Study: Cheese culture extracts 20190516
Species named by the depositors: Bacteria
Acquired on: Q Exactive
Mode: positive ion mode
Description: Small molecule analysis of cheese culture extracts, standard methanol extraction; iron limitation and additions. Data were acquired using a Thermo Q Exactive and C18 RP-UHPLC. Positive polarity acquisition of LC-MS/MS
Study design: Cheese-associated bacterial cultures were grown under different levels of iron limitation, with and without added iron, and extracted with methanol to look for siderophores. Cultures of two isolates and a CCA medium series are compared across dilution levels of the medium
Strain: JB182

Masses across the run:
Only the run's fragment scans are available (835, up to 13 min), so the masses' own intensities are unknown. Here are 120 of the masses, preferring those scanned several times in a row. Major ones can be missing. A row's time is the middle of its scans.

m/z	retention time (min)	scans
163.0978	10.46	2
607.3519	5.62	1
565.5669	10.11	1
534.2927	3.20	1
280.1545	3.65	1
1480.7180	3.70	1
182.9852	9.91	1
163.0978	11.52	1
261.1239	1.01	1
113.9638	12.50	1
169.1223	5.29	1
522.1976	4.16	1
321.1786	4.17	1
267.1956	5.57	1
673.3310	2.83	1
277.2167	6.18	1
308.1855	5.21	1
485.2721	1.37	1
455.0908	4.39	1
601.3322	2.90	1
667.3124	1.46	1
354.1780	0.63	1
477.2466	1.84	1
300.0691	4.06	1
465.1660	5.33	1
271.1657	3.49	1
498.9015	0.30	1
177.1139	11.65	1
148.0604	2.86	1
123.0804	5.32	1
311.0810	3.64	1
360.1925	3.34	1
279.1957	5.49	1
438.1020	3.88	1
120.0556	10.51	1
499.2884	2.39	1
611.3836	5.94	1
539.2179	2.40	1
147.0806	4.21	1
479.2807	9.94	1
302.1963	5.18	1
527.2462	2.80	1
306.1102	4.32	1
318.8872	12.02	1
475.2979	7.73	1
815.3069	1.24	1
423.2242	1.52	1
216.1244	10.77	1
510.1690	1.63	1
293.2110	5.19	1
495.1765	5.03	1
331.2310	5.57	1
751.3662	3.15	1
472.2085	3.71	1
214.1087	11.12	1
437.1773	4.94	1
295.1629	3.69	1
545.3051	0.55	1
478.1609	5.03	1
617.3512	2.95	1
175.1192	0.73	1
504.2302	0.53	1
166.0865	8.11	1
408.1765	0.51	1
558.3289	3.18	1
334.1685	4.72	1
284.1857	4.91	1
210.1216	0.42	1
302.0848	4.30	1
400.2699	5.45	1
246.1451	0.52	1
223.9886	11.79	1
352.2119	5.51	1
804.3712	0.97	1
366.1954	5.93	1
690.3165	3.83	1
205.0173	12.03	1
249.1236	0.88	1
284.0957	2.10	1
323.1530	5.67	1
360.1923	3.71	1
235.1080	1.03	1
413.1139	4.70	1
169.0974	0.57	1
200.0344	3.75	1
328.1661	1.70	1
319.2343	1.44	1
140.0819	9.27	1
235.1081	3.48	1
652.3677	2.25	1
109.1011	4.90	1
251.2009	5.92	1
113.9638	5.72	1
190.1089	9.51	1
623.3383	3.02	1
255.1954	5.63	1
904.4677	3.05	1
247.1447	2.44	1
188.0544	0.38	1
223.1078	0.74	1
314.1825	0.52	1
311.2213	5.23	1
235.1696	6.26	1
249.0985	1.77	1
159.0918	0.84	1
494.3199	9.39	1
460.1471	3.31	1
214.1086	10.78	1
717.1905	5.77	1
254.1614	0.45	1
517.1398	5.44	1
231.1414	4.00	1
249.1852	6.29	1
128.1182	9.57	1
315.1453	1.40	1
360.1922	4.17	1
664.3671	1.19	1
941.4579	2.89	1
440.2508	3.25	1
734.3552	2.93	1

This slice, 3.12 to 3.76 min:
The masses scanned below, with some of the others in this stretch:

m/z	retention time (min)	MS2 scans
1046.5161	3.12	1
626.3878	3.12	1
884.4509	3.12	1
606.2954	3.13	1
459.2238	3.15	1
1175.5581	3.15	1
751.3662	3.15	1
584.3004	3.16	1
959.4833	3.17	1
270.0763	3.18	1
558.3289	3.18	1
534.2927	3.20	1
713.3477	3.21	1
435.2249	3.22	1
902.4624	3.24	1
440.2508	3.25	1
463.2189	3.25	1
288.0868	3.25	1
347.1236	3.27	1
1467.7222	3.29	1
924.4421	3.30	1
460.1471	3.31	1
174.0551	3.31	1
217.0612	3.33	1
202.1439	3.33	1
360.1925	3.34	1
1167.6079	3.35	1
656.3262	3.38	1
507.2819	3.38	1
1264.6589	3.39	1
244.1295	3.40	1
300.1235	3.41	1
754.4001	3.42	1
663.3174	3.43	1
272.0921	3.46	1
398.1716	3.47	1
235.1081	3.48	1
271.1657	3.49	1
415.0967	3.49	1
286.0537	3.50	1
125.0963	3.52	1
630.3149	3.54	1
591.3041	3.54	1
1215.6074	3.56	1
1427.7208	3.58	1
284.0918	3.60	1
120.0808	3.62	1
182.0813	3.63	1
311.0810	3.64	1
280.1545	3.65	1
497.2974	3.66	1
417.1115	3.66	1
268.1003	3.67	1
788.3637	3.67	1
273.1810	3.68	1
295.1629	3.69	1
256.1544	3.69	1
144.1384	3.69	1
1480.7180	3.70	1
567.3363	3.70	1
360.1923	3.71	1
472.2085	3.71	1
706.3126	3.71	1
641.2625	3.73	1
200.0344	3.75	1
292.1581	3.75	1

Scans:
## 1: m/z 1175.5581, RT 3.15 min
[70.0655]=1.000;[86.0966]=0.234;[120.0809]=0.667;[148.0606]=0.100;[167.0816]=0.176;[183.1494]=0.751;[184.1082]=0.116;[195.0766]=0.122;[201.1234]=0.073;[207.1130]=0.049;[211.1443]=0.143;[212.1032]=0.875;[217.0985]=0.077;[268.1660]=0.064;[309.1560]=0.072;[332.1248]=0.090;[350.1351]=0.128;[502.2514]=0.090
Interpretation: Low-mass fragments fit 167.0816 C8H11N2O2+, 148.0606 C5H10NO4+, 120.0809 C8H10N+, 86.0966 C5H12N+, 70.0655 C4H8N+. Possible markers: 120.0809 (phenylalanine immonium), 86.0966 (leucine or isoleucine immonium), 70.0655 (proline immonium). No formula scored well. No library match.

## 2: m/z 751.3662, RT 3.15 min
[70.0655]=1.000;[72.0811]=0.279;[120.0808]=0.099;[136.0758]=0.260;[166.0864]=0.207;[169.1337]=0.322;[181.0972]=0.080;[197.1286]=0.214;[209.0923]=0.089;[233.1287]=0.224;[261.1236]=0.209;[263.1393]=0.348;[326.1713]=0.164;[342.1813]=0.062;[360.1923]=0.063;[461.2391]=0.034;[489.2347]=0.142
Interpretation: Tentatively CC(C)C(NC(=O)C1CCCN1C(=O)C(N)Cc1ccc(O)cc1)C(=O)NC(CCC(=O)O)C(=O)N1CCCC1C(=O)NC(Cc1ccccc1)C(=O)O or a related isomer (C38H50N6O10, [M+H]+). (p = 0.63). Class: Carboxylic acids and derivatives.
Annotated peaks: m/z 70.0655 C4H8N+; m/z 72.0811 C4H10N+; m/z 120.0808 C8H10N+; m/z 136.0758 C8H10NO+; m/z 166.0864 C9H12NO2+; m/z 169.1337 C9H17N2O+; m/z 181.0972 C9H13N2O2+; m/z 197.1286 C10H17N2O2+; m/z 209.0923 C10H13N2O3+; m/z 233.1287 C13H17N2O2+; m/z 261.1236 C14H17N2O3+; m/z 263.1393 C14H19N2O3+; m/z 326.1713 C15H24N3O5+; m/z 342.1813 C19H24N3O3+; m/z 360.1923 C19H26N3O4+; m/z 489.2347 C24H33N4O7+

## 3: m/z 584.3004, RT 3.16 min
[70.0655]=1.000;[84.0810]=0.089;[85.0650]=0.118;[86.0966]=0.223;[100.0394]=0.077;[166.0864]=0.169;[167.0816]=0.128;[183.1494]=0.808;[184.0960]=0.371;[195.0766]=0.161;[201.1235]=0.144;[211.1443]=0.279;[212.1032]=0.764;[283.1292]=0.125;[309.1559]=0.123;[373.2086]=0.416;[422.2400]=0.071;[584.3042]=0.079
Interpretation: Low-mass fragments fit 167.0816 C8H11N2O2+, 166.0864 C9H12NO2+, 100.0394 C4H6NO2+, 86.0966 C5H12N+, 85.0650 C5H9O+, 84.0810 C5H10N+, 70.0655 C4H8N+. Possible markers: 86.0966 (leucine or isoleucine immonium), 70.0655 (proline immonium). No formula scored well. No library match.

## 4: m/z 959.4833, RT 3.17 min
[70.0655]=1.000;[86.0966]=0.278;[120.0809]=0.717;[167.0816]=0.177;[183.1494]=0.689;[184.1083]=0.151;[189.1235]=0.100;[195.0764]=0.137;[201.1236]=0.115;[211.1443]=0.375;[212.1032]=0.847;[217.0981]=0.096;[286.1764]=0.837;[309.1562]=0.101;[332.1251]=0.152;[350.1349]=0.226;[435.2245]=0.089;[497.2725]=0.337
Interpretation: Best ion formula, uncertain: C44H67N10O14+. (p = 0.85).
Annotated peaks: m/z 70.0655 C4H8N+; m/z 86.0966 C5H12N+; m/z 120.0809 C8H10N+; m/z 167.0816 C8H11N2O2+; m/z 183.1494 C10H19N2O+; m/z 184.1083 C8H14N3O2+; m/z 189.1235 C8H17N2O3+; m/z 195.0764 C9H11N2O3+; m/z 201.1236 C9H17N2O3+; m/z 211.1443 C11H19N2O2+; m/z 212.1032 C9H14N3O3+; m/z 217.0981 C12H13N2O2+; m/z 286.1764 C13H24N3O4+; m/z 309.1562 C14H21N4O4+; m/z 350.1349 C16H20N3O6+

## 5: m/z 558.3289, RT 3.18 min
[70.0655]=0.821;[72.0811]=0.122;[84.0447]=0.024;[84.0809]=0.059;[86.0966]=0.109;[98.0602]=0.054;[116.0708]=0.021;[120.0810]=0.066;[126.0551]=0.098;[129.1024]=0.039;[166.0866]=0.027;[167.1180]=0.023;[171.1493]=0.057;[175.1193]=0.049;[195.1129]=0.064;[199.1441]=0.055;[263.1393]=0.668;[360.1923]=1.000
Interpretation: [M+H]+ of C29H43N5O6; probably CC(C)C(N)C(=O)NC(C(=O)N1CCCC1C(=O)N1CCCC1C(=O)NC(Cc1ccccc1)C(=O)O)C(C)C or a near isomer. (p = 0.77). Class: Polypeptides.
Annotated peaks: m/z 70.0655 C4H8N+; m/z 72.0811 C4H10N+; m/z 84.0809 C5H10N+; m/z 86.0966 C5H12N+; m/z 98.0602 C5H8NO+; m/z 120.0810 C8H10N+; m/z 126.0551 C6H8NO2+; m/z 171.1493 C9H19N2O+; m/z 175.1193 C6H15N4O2+; m/z 195.1129 C10H15N2O2+; m/z 199.1441 C10H19N2O2+; m/z 263.1393 C14H19N2O3+; m/z 360.1923 C19H26N3O4+

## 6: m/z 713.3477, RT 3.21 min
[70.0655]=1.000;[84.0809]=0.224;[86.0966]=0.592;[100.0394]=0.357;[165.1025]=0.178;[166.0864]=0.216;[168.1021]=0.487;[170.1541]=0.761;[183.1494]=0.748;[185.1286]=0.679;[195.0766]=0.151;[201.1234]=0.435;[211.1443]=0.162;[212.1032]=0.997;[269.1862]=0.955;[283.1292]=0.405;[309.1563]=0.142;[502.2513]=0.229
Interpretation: Low-mass fragments fit 170.1541 C10H20NO+, 168.1021 C9H14NO2+, 165.1025 C9H13N2O+, 100.0394 C4H6NO2+, 86.0966 C5H12N+, 84.0809 C5H10N+, 70.0655 C4H8N+. Possible markers: 86.0966 (leucine or isoleucine immonium), 84.0809 (lysine or pipecolate immonium), 70.0655 (proline immonium). No formula scored well. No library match.

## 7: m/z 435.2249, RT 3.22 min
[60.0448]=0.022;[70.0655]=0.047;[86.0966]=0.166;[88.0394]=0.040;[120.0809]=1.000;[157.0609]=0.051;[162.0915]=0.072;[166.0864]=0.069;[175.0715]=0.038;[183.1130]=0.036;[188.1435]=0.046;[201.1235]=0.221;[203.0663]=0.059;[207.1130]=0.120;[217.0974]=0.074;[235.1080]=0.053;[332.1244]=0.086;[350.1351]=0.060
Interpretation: Low-mass fragments fit 157.0609 C6H9N2O3+, 120.0809 C8H10N+, 86.0966 C5H12N+. Possible markers: 120.0809 (phenylalanine immonium), 86.0966 (leucine or isoleucine immonium). Ranked ion formulas (unconfirmed): C21H31N4O6+ 0.08. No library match.

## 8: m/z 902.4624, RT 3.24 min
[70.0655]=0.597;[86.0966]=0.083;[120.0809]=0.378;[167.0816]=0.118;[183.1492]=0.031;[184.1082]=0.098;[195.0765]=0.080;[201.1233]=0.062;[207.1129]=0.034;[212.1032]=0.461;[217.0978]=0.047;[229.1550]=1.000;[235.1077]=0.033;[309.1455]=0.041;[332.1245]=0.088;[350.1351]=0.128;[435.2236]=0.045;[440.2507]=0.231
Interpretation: Tentatively CCC(C)C(NC(=O)C1CCCN1C(=O)C(CC(N)=O)NC(=O)C1CCCN1C(=O)C(NC(=O)C(CC(=O)O)NC(=O)C(CO)NC(=O)C(N)Cc1ccccc1)C(C)CC)C(=O)O or a related isomer (C42H63N9O13, [M+H]+). (p = 0.51).
Possible structures for C42H63N9O13 [M+H]+ (probability): CCC(C)C(NC(=O)C1CCCN1C(=O)C(CC(N)=O)NC(=O)C1CCCN1C(=O)C(NC(=O)C(CC(=O)O)NC(=O)C(CO)NC(=O)C(N)Cc1ccccc1)C(C)CC)C(=O)O, p=0.28; CCC(C)C(NC(=O)C(CC(=O)O)NC(=O)C(CO)NC(=O)C(N)Cc1ccccc1)C(=O)N1CCCC1C(=O)NC(CC(N)=O)C(=O)N1CCCC1C(=O)NC(CC(C)C)C(=O)O (in silico), p=0.03; none of these, p=0.69
Annotated peaks: m/z 70.0655 C4H8N+; m/z 86.0966 C5H12N+; m/z 120.0809 C8H10N+; m/z 167.0816 C8H11N2O2+; m/z 184.1082 C8H14N3O2+; m/z 195.0765 C9H11N2O3+; m/z 201.1233 C9H17N2O3+; m/z 212.1032 C9H14N3O3+; m/z 217.0978 C12H13N2O2+; m/z 229.1550 C11H21N2O3+; m/z 332.1245 C16H18N3O5+; m/z 350.1351 C16H20N3O6+

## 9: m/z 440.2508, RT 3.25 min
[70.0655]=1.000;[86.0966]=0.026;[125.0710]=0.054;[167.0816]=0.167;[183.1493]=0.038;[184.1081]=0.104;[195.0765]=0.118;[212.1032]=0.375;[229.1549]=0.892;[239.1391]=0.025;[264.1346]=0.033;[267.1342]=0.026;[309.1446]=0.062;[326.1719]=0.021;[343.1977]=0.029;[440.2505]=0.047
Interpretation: Low-mass fragments fit 167.0816 C8H11N2O2+, 125.0710 C6H9N2O+, 70.0655 C4H8N+. Possible markers: 70.0655 (proline immonium). Ranked ion formulas (unconfirmed): C20H34N5O6+ 0.40. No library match.

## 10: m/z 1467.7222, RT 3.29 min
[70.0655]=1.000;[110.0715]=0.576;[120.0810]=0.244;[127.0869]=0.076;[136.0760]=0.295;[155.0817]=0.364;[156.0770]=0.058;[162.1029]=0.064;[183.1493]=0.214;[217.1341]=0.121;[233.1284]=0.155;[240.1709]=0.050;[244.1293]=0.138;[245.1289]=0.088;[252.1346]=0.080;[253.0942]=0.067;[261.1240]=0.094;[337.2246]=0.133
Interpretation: Low-mass fragments fit 162.1029 C9H12N3+, 156.0770 C6H10N3O2+, 155.0817 C7H11N2O2+, 136.0760 C8H10NO+, 127.0869 C6H11N2O+, 120.0810 C8H10N+, 110.0715 C5H8N3+, 70.0655 C4H8N+. Possible markers: 136.0760 (tyrosine immonium), 120.0810 (phenylalanine immonium), 110.0715 (histidine immonium). No formula scored well. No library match.

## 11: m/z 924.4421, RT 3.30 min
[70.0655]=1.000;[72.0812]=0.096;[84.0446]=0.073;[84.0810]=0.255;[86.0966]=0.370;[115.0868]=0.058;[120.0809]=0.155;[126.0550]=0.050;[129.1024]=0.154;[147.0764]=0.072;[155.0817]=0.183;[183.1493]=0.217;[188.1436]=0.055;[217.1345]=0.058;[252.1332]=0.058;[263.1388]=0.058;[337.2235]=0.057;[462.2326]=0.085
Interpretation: Appears at about the same time as scan 8, and together they fit one molecule, C42H63N9O13, as [M+H]+ there and [M+Na]+ here. That would make the ion C42H63N9NaO13+.
Annotated peaks: m/z 70.0655 C4H8N+; m/z 72.0812 C4H10N+; m/z 84.0446 C4H6NO+; m/z 84.0810 C5H10N+; m/z 86.0966 C5H12N+; m/z 115.0868 C5H11N2O+; m/z 120.0809 C8H10N+; m/z 126.0550 C6H8NO2+; m/z 129.1024 C6H13N2O+; m/z 147.0764 C5H11N2O3+; m/z 155.0817 C7H11N2O2+; m/z 183.1493 C10H19N2O+; m/z 188.1436 C13H18N+; m/z 217.1345 C13H17N2O+; m/z 263.1388 C14H19N2O3+

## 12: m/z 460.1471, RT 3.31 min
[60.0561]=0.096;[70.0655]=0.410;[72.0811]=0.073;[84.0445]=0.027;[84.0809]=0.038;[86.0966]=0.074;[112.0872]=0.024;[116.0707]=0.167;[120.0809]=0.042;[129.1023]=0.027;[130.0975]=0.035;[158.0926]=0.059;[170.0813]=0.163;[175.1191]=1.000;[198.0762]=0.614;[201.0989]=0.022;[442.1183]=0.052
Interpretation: Low-mass fragments fit 170.0813 C8H12NO3+, 158.0926 C6H12N3O2+, 116.0707 C5H10NO2+, 86.0966 C5H12N+, 72.0811 C4H10N+, 70.0655 C4H8N+. Possible markers: 70.0655 (proline immonium). Ranked ion formulas (unconfirmed): C20H22N5O8+ 0.16. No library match.

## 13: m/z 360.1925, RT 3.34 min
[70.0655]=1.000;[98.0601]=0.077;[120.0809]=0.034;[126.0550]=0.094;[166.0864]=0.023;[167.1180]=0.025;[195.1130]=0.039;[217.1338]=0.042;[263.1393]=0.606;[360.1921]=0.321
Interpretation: Tentatively Pro-Pro-Phe, O=C(O)C(Cc1ccccc1)NC(=O)C1CCCN1C(=O)C1CCCN1 or a related isomer (C19H25N3O4, [M+H]+). (p = 0.52). Class: Polypeptides.
Possible structures for C19H25N3O4 [M+H]+ (probability): Pro-Pro-Phe, O=C(O)C(Cc1ccccc1)NC(=O)C1CCCN1C(=O)C1CCCN1, p=0.46; Pro-Phe-Pro, O=C(NC(Cc1ccccc1)C(=O)N1CCCC1C(=O)O)C1CCCN1, p=0.04; none of these, p=0.50
Annotated peaks: m/z 70.0655 C4H8N+; m/z 98.0601 C5H8NO+; m/z 126.0550 C6H8NO2+; m/z 217.1338 C13H17N2O+; m/z 263.1393 C14H19N2O3+; m/z 360.1921 C19H26N3O4+ precursor

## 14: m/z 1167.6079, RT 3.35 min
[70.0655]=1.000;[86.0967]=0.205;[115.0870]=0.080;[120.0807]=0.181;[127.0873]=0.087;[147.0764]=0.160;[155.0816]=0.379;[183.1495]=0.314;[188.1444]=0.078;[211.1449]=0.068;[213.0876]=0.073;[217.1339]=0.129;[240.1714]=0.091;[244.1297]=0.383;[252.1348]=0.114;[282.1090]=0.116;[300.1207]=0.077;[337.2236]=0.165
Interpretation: Low-mass fragments fit 155.0816 C7H11N2O2+, 147.0764 C5H11N2O3+, 120.0807 C8H10N+, 115.0870 C5H11N2O+, 86.0967 C5H12N+, 70.0655 C4H8N+. Possible markers: 120.0807 (phenylalanine immonium), 86.0967 (leucine or isoleucine immonium), 70.0655 (proline immonium). No formula scored well. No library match.

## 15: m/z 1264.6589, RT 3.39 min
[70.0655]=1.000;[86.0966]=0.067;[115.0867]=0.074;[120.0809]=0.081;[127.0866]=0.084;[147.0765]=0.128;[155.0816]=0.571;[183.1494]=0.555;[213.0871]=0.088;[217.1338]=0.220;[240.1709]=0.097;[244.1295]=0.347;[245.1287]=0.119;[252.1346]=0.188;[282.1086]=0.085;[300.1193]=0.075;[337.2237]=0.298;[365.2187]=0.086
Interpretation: Best ion formula, uncertain: C60H90N13O17+. (p = 0.65).
Annotated peaks: m/z 70.0655 C4H8N+; m/z 86.0966 C5H12N+; m/z 115.0867 C5H11N2O+; m/z 120.0809 C8H10N+; m/z 127.0866 C6H11N2O+; m/z 147.0765 C5H11N2O3+; m/z 155.0816 C7H11N2O2+; m/z 183.1494 C10H19N2O+; m/z 213.0871 C9H13N2O4+; m/z 217.1338 C13H17N2O+; m/z 240.1709 C12H22N3O2+; m/z 244.1295 C10H18N3O4+; m/z 245.1287 C14H17N2O2+; m/z 252.1346 C12H18N3O3+; m/z 282.1086 C12H16N3O5+; m/z 300.1193 C12H18N3O6+; m/z 337.2237 C17H29N4O3+; m/z 365.2187 C18H29N4O4+

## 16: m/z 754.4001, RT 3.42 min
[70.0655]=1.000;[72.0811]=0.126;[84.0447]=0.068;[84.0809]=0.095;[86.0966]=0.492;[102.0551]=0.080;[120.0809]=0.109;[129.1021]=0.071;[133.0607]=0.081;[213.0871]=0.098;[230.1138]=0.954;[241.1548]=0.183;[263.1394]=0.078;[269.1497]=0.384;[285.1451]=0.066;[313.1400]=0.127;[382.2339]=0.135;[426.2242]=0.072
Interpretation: Best ion formula, uncertain: C38H60NO14+. The call may need more than this one scan.

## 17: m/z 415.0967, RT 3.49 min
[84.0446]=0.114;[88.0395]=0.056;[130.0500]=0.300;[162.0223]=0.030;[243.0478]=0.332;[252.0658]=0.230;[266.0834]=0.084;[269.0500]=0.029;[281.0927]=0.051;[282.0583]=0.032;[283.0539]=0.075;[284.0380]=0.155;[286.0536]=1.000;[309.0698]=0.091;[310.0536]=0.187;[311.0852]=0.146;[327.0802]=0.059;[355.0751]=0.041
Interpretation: Precursor loses C5H7NO3 to 286.0536. Ranked ion formulas (unconfirmed): C20H19N2O6S+ 0.65. If right, neutral C20H18N2O6S, [M+H]+. If C20H19N2O6S+: fragments: 355.0751 C18H15N2O4S+, 327.0802 C17H15N2O3S+, 311.0852 C17H15N2O2S+, 310.0536 C17H12NO3S+, 309.0698 C17H13N2O2S+, 286.0536 C15H12NO3S+, 284.0380 C15H10NO3S+, 283.0539 C15H11N2O2S+, 281.0927 C16H13N2O3+, 252.0658 C15H10NO3+, 243.0478 C14H11O2S+, 130.0500 C5H8NO3+, 88.0395 C3H6NO2+, 84.0446 C4H6NO+. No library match.

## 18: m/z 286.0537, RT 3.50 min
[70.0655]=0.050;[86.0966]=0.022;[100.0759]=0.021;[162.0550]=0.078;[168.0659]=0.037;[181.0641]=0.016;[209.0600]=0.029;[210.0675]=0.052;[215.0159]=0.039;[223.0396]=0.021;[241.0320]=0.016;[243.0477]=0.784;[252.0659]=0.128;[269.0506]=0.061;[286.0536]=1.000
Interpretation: C15H12NO3S+; most likely C15H11NO3S as [M+H]+. No structure assigned. (p = 0.78).
Annotated peaks: m/z 162.0550 C9H8NO2+; m/z 215.0159 C12H7O2S+; m/z 243.0477 C14H11O2S+; m/z 252.0659 C15H10NO3+; m/z 286.0536 C15H12NO3S+ precursor

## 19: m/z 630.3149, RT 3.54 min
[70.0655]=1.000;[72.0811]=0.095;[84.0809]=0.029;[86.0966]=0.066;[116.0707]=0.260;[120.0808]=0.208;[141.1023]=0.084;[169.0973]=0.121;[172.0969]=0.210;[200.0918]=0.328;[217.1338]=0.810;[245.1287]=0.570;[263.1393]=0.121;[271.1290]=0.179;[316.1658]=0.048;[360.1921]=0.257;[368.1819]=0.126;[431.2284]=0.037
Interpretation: Low-mass fragments fit 172.0969 C8H14NO3+, 169.0973 C8H13N2O2+, 141.1023 C7H13N2O+, 120.0808 C8H10N+, 116.0707 C5H10NO2+, 86.0966 C5H12N+, 72.0811 C4H10N+, 70.0655 C4H8N+. Possible markers: 120.0808 (phenylalanine immonium), 70.0655 (proline immonium). No formula scored well. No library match.

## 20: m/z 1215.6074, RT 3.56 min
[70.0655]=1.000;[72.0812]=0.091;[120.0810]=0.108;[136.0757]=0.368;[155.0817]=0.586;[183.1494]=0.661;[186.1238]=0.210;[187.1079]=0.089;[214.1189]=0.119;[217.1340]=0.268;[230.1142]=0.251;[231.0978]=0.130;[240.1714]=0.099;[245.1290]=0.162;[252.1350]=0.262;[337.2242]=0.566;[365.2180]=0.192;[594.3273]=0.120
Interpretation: Low-mass fragments fit 155.0817 C7H11N2O2+, 136.0757 C8H10NO+, 120.0810 C8H10N+, 72.0812 C4H10N+, 70.0655 C4H8N+. Possible markers: 136.0757 (tyrosine immonium), 70.0655 (proline immonium). No formula scored well. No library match.

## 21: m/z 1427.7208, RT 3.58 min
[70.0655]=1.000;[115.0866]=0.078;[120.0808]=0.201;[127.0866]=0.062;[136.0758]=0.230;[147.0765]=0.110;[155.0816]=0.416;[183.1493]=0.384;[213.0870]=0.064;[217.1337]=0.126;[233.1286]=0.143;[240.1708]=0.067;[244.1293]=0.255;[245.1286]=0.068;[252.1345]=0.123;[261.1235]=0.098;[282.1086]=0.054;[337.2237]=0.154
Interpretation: Low-mass fragments fit 155.0816 C7H11N2O2+, 147.0765 C5H11N2O3+, 136.0758 C8H10NO+, 127.0866 C6H11N2O+, 120.0808 C8H10N+, 115.0866 C5H11N2O+, 70.0655 C4H8N+. Possible markers: 136.0758 (tyrosine immonium), 120.0808 (phenylalanine immonium), 70.0655 (proline immonium). No formula scored well. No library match.

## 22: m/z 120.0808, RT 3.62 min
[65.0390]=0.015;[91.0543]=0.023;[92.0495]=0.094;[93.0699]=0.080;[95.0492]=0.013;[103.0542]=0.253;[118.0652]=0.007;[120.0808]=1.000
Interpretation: The ion is C8H10N+. (p = 1.00).
Annotated peaks: m/z 65.0390 C5H5+; m/z 91.0543 C7H7+; m/z 92.0495 C6H6N+; m/z 93.0699 C7H9+; m/z 103.0542 C8H7+; m/z 120.0808 C8H10N+ precursor

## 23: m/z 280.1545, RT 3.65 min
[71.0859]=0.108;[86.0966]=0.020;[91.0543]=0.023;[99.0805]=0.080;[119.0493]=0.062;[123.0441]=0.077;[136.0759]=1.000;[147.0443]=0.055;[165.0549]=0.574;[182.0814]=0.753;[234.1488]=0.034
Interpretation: Level 2: C15H21NO4 | [M+H]+ | CCCCCC(=O)NC(Cc1ccc(O)cc1)C(=O)O.
Annotated peaks: m/z 71.0859 C5H11+; m/z 86.0966 C5H12N+; m/z 91.0543 C7H7+ benzyl/tropylium; m/z 99.0805 C6H11O+; m/z 119.0493 C8H7O+; m/z 123.0441 C7H7O2+; m/z 136.0759 C8H10NO+ tyrosine immonium; m/z 147.0443 C9H7O2+; m/z 165.0549 C9H9O3+; m/z 182.0814 C9H12NO3+; m/z 234.1488 C14H20NO2+

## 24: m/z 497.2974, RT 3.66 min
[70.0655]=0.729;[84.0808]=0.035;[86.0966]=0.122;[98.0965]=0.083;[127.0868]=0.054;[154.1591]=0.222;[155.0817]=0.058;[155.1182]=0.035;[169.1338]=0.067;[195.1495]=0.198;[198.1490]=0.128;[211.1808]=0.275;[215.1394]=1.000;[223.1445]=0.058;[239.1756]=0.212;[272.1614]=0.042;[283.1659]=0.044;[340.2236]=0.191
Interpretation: Best ion formula, uncertain: C24H41N4O7+. (p = 0.54).
Annotated peaks: m/z 70.0655 C4H8N+; m/z 86.0966 C5H12N+; m/z 98.0965 C6H12N+; m/z 127.0868 C6H11N2O+; m/z 154.1591 C10H20N+; m/z 155.0817 C7H11N2O2+; m/z 169.1338 C9H17N2O+; m/z 195.1495 C11H19N2O+; m/z 198.1490 C11H20NO2+; m/z 211.1808 C12H23N2O+; m/z 215.1394 C10H19N2O3+; m/z 223.1445 C12H19N2O2+; m/z 239.1756 C13H23N2O2+; m/z 272.1614 C12H22N3O4+; m/z 283.1659 C14H23N2O4+; m/z 340.2236 C17H30N3O4+

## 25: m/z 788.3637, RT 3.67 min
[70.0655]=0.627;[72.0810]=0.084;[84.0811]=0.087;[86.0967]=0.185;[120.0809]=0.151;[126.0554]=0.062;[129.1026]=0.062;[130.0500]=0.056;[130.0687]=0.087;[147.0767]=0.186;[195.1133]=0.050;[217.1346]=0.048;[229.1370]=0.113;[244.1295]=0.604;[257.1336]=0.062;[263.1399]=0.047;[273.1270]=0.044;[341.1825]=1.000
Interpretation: Low-mass fragments fit 147.0767 C5H11N2O3+, 130.0500 C5H8NO3+, 129.1026 C6H13N2O+, 126.0554 C6H8NO2+, 120.0809 C8H10N+, 86.0967 C5H12N+, 84.0811 C5H10N+, 72.0810 C4H10N+, 70.0655 C4H8N+. Possible markers: 120.0809 (phenylalanine immonium), 86.0967 (leucine or isoleucine immonium), 70.0655 (proline immonium). No formula scored well. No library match.

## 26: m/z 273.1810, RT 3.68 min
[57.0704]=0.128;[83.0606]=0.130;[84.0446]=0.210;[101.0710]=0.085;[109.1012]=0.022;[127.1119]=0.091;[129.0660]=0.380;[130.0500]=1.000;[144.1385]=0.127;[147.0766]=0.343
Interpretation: Level 2: C13H24N2O4 | [M+H]+ | CCCCCCCC(=O)NC(CCC(N)=O)C(=O)O.
Annotated peaks: m/z 57.0704 C4H9+; m/z 83.0606 C4H7N2+; m/z 84.0446 C4H6NO+; m/z 101.0710 C4H9N2O+; m/z 109.1012 C8H13+; m/z 127.1119 C8H15O+; m/z 129.0660 C5H9N2O2+; m/z 130.0500 C5H8NO3+; m/z 144.1385 C8H18NO+; m/z 147.0766 C5H11N2O3+

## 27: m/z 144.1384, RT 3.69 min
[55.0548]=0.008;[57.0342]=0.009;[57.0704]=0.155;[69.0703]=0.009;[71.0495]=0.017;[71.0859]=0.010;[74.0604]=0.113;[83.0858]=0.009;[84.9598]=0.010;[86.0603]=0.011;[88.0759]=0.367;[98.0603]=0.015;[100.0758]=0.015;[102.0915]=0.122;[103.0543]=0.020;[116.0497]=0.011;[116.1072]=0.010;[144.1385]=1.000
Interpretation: Best ion formula, uncertain: C8H18NO+. The call may need more than this one scan. (p = 0.61).
Possible structures for C8H17NO [M+H]+ (probability): Octanamide, CCCCCCCC(N)=O, p=0.26; none of these, p=0.74
Annotated peaks: m/z 57.0704 C4H9+; m/z 71.0495 C4H7O+; m/z 74.0604 C3H8NO+; m/z 88.0759 C4H10NO+; m/z 100.0758 C5H10NO+; m/z 102.0915 C5H12NO+; m/z 144.1385 C8H18NO+ precursor

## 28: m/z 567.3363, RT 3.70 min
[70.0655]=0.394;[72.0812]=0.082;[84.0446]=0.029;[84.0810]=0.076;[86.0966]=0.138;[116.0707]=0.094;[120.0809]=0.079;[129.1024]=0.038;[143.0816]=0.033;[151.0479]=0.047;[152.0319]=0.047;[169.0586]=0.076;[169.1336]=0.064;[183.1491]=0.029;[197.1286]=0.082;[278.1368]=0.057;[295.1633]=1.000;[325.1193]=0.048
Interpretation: Elutes with scan 26, and together they fit one molecule, C13H24N2O4, as [M+H]+ there and [2M+Na]+ here. Going by this scan only: Tentatively N-octanoylglutamine, CCCCCCCC(=O)NC(CCC(N)=O)C(=O)O (C13H24N2O4, [2M+Na]+). (p = 0.60). Class: Carboxylic acids and derivatives. Another ion of the same compound would help confirm this.
Annotated peaks: m/z 70.0655 C4H8N+; m/z 72.0812 C4H10N+; m/z 84.0810 C5H10N+; m/z 86.0966 C5H12N+; m/z 116.0707 C5H10NO2+; m/z 120.0809 C8H10N+; m/z 151.0479 C5H8N2NaO2+; m/z 152.0319 C5H7NNaO3+; m/z 169.0586 C5H10N2NaO3+; m/z 169.1336 C9H17N2O+; m/z 197.1286 C10H17N2O2+; m/z 278.1368 C13H21NNaO4+; m/z 295.1633 C13H24N2NaO4+

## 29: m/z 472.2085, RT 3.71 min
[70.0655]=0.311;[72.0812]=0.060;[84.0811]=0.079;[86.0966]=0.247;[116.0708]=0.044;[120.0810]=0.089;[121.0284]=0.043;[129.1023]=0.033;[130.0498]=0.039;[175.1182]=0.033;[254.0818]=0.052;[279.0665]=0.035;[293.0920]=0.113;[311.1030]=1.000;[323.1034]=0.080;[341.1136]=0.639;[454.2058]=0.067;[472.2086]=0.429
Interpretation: Best ion formula, uncertain: C24H30N3O7+. (p = 0.53).
Annotated peaks: m/z 70.0655 C4H8N+; m/z 72.0812 C4H10N+; m/z 84.0811 C5H10N+; m/z 86.0966 C5H12N+; m/z 116.0708 C5H10NO2+; m/z 120.0810 C8H10N+; m/z 121.0284 C7H5O2+; m/z 254.0818 C15H12NO3+; m/z 293.0920 C17H13N2O3+; m/z 311.1030 C17H15N2O4+; m/z 323.1034 C18H15N2O4+; m/z 341.1136 C18H17N2O5+; m/z 472.2086 C24H30N3O7+ precursor

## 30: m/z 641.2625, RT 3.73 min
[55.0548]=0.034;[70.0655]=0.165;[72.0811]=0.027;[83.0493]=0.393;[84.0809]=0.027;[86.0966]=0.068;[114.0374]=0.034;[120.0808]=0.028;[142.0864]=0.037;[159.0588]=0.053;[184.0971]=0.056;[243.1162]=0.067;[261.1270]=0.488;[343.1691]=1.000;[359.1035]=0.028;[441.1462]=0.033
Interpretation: Low-mass fragments fit 86.0966 C5H12N+, 83.0493 C5H7O+, 70.0655 C4H8N+. Possible markers: 70.0655 (proline immonium). No formula scored well. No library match.

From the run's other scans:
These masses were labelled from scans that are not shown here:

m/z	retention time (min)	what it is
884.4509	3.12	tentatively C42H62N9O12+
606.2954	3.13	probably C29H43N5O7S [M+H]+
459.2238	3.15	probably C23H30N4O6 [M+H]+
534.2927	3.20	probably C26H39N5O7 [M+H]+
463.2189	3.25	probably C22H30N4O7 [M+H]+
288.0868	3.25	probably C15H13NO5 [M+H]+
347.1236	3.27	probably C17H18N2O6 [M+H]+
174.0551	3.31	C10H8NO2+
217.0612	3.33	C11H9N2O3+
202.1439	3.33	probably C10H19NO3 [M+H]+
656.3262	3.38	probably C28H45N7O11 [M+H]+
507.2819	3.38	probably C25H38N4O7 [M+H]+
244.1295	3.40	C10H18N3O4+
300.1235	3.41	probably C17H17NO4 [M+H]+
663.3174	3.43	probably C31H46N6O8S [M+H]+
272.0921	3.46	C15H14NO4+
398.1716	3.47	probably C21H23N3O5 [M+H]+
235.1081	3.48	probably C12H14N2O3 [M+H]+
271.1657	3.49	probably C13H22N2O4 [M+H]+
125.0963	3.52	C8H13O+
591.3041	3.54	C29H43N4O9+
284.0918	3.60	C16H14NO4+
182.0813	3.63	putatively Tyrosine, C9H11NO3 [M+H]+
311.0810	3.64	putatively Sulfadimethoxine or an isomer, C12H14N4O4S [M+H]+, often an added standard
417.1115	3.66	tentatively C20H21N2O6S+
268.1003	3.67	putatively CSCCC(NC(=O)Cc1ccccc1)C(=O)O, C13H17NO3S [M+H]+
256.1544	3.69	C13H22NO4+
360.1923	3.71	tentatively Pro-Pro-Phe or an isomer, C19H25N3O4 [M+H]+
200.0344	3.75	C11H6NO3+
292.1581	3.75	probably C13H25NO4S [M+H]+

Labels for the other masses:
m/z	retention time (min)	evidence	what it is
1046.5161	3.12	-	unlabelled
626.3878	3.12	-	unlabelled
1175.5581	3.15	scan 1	unlabelled
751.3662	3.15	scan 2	tentatively CC(C)C(NC(=O)C1CCCN1C(=O)C(N)Cc1ccc(O)cc1)C(=O)NC(CCC(=O)O)C(=O)N1CCCC1C(=O)NC(Cc1ccccc1)C(=O)O or an isomer, C38H50N6O10 [M+H]+
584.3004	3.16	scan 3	unlabelled
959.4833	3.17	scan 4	tentatively C44H67N10O14+
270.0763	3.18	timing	probably [M+H-H2O]+ of the molecule that gives 288.0868 (C15H13NO5)
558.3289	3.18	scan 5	likely CC(C)C(N)C(=O)NC(C(=O)N1CCCC1C(=O)N1CCCC1C(=O)NC(Cc1ccccc1)C(=O)O)C(C)C or an isomer, C29H43N5O6 [M+H]+
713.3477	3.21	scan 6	unlabelled
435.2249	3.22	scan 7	unlabelled
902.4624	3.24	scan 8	tentatively CCC(C)C(NC(=O)C1CCCN1C(=O)C(CC(N)=O)NC(=O)C1CCCN1C(=O)C(NC(=O)C(CC(=O)O)NC(=O)C(CO)NC(=O)C(N)Cc1ccccc1)C(C)CC)C(=O)O or an isomer, C42H63N9O13 [M+H]+
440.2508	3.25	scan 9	unlabelled
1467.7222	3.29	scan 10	unlabelled
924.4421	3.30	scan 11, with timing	probably [M+Na]+ of the molecule that gives 902.4624 (C42H63N9O13)
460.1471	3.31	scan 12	unlabelled
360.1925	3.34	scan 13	tentatively Pro-Pro-Phe or an isomer, C19H25N3O4 [M+H]+
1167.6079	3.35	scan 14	unlabelled
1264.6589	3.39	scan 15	tentatively C60H90N13O17+
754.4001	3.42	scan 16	tentatively C38H60NO14+
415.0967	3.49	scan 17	unlabelled
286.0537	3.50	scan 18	probably C15H11NO3S [M+H]+
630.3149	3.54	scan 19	unlabelled
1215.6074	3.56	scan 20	unlabelled
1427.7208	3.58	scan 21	unlabelled
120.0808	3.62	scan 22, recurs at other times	C8H10N+ (perhaps background, or a peak's tail)
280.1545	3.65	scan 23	putatively CCCCCC(=O)NC(Cc1ccc(O)cc1)C(=O)O, C15H21NO4 [M+H]+
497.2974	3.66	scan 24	tentatively C24H41N4O7+
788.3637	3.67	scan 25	unlabelled
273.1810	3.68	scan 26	putatively CCCCCCCC(=O)NC(CCC(N)=O)C(=O)O, C13H24N2O4 [M+H]+
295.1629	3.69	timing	probably [M+Na]+ of the molecule that gives 273.1810 (putatively CCCCCCCC(=O)NC(CCC(N)=O)C(=O)O)
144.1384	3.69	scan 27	tentatively C8H18NO+
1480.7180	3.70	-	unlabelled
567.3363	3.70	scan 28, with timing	tentatively N-octanoylglutamine, C13H24N2O4 [2M+Na]+, though it may just be [2M+Na]+ of the molecule that gives 273.1810 (putatively CCCCCCCC(=O)NC(CCC(N)=O)C(=O)O)
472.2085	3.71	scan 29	tentatively C24H30N3O7+
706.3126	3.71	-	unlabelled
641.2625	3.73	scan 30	unlabelled

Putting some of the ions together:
- At 3.24 min, 2 masses probably come from one molecule, tentatively CCC(C)C(NC(=O)C1CCCN1C(=O)C(CC(N)=O)NC(=O)C1CCCN1C(=O)C(NC(=O)C(CC(=O)O)NC(=O)C(CO)NC(=O)C(N)Cc1ccccc1)C(C)CC)C(=O)O or an isomer (C42H63N9O13): 902.4624 [M+H]+ and 924.4421 [M+Na]+.
- At 3.25 min, 2 masses probably come from one molecule, C15H13NO5: 288.0868 [M+H]+ and 270.0763 [M+H-H2O]+.
- At 3.68 min, 2 masses probably come from one molecule, putatively CCCCCCCC(=O)NC(CCC(N)=O)C(=O)O (C13H24N2O4): 273.1810 [M+H]+ and 295.1629 [M+Na]+.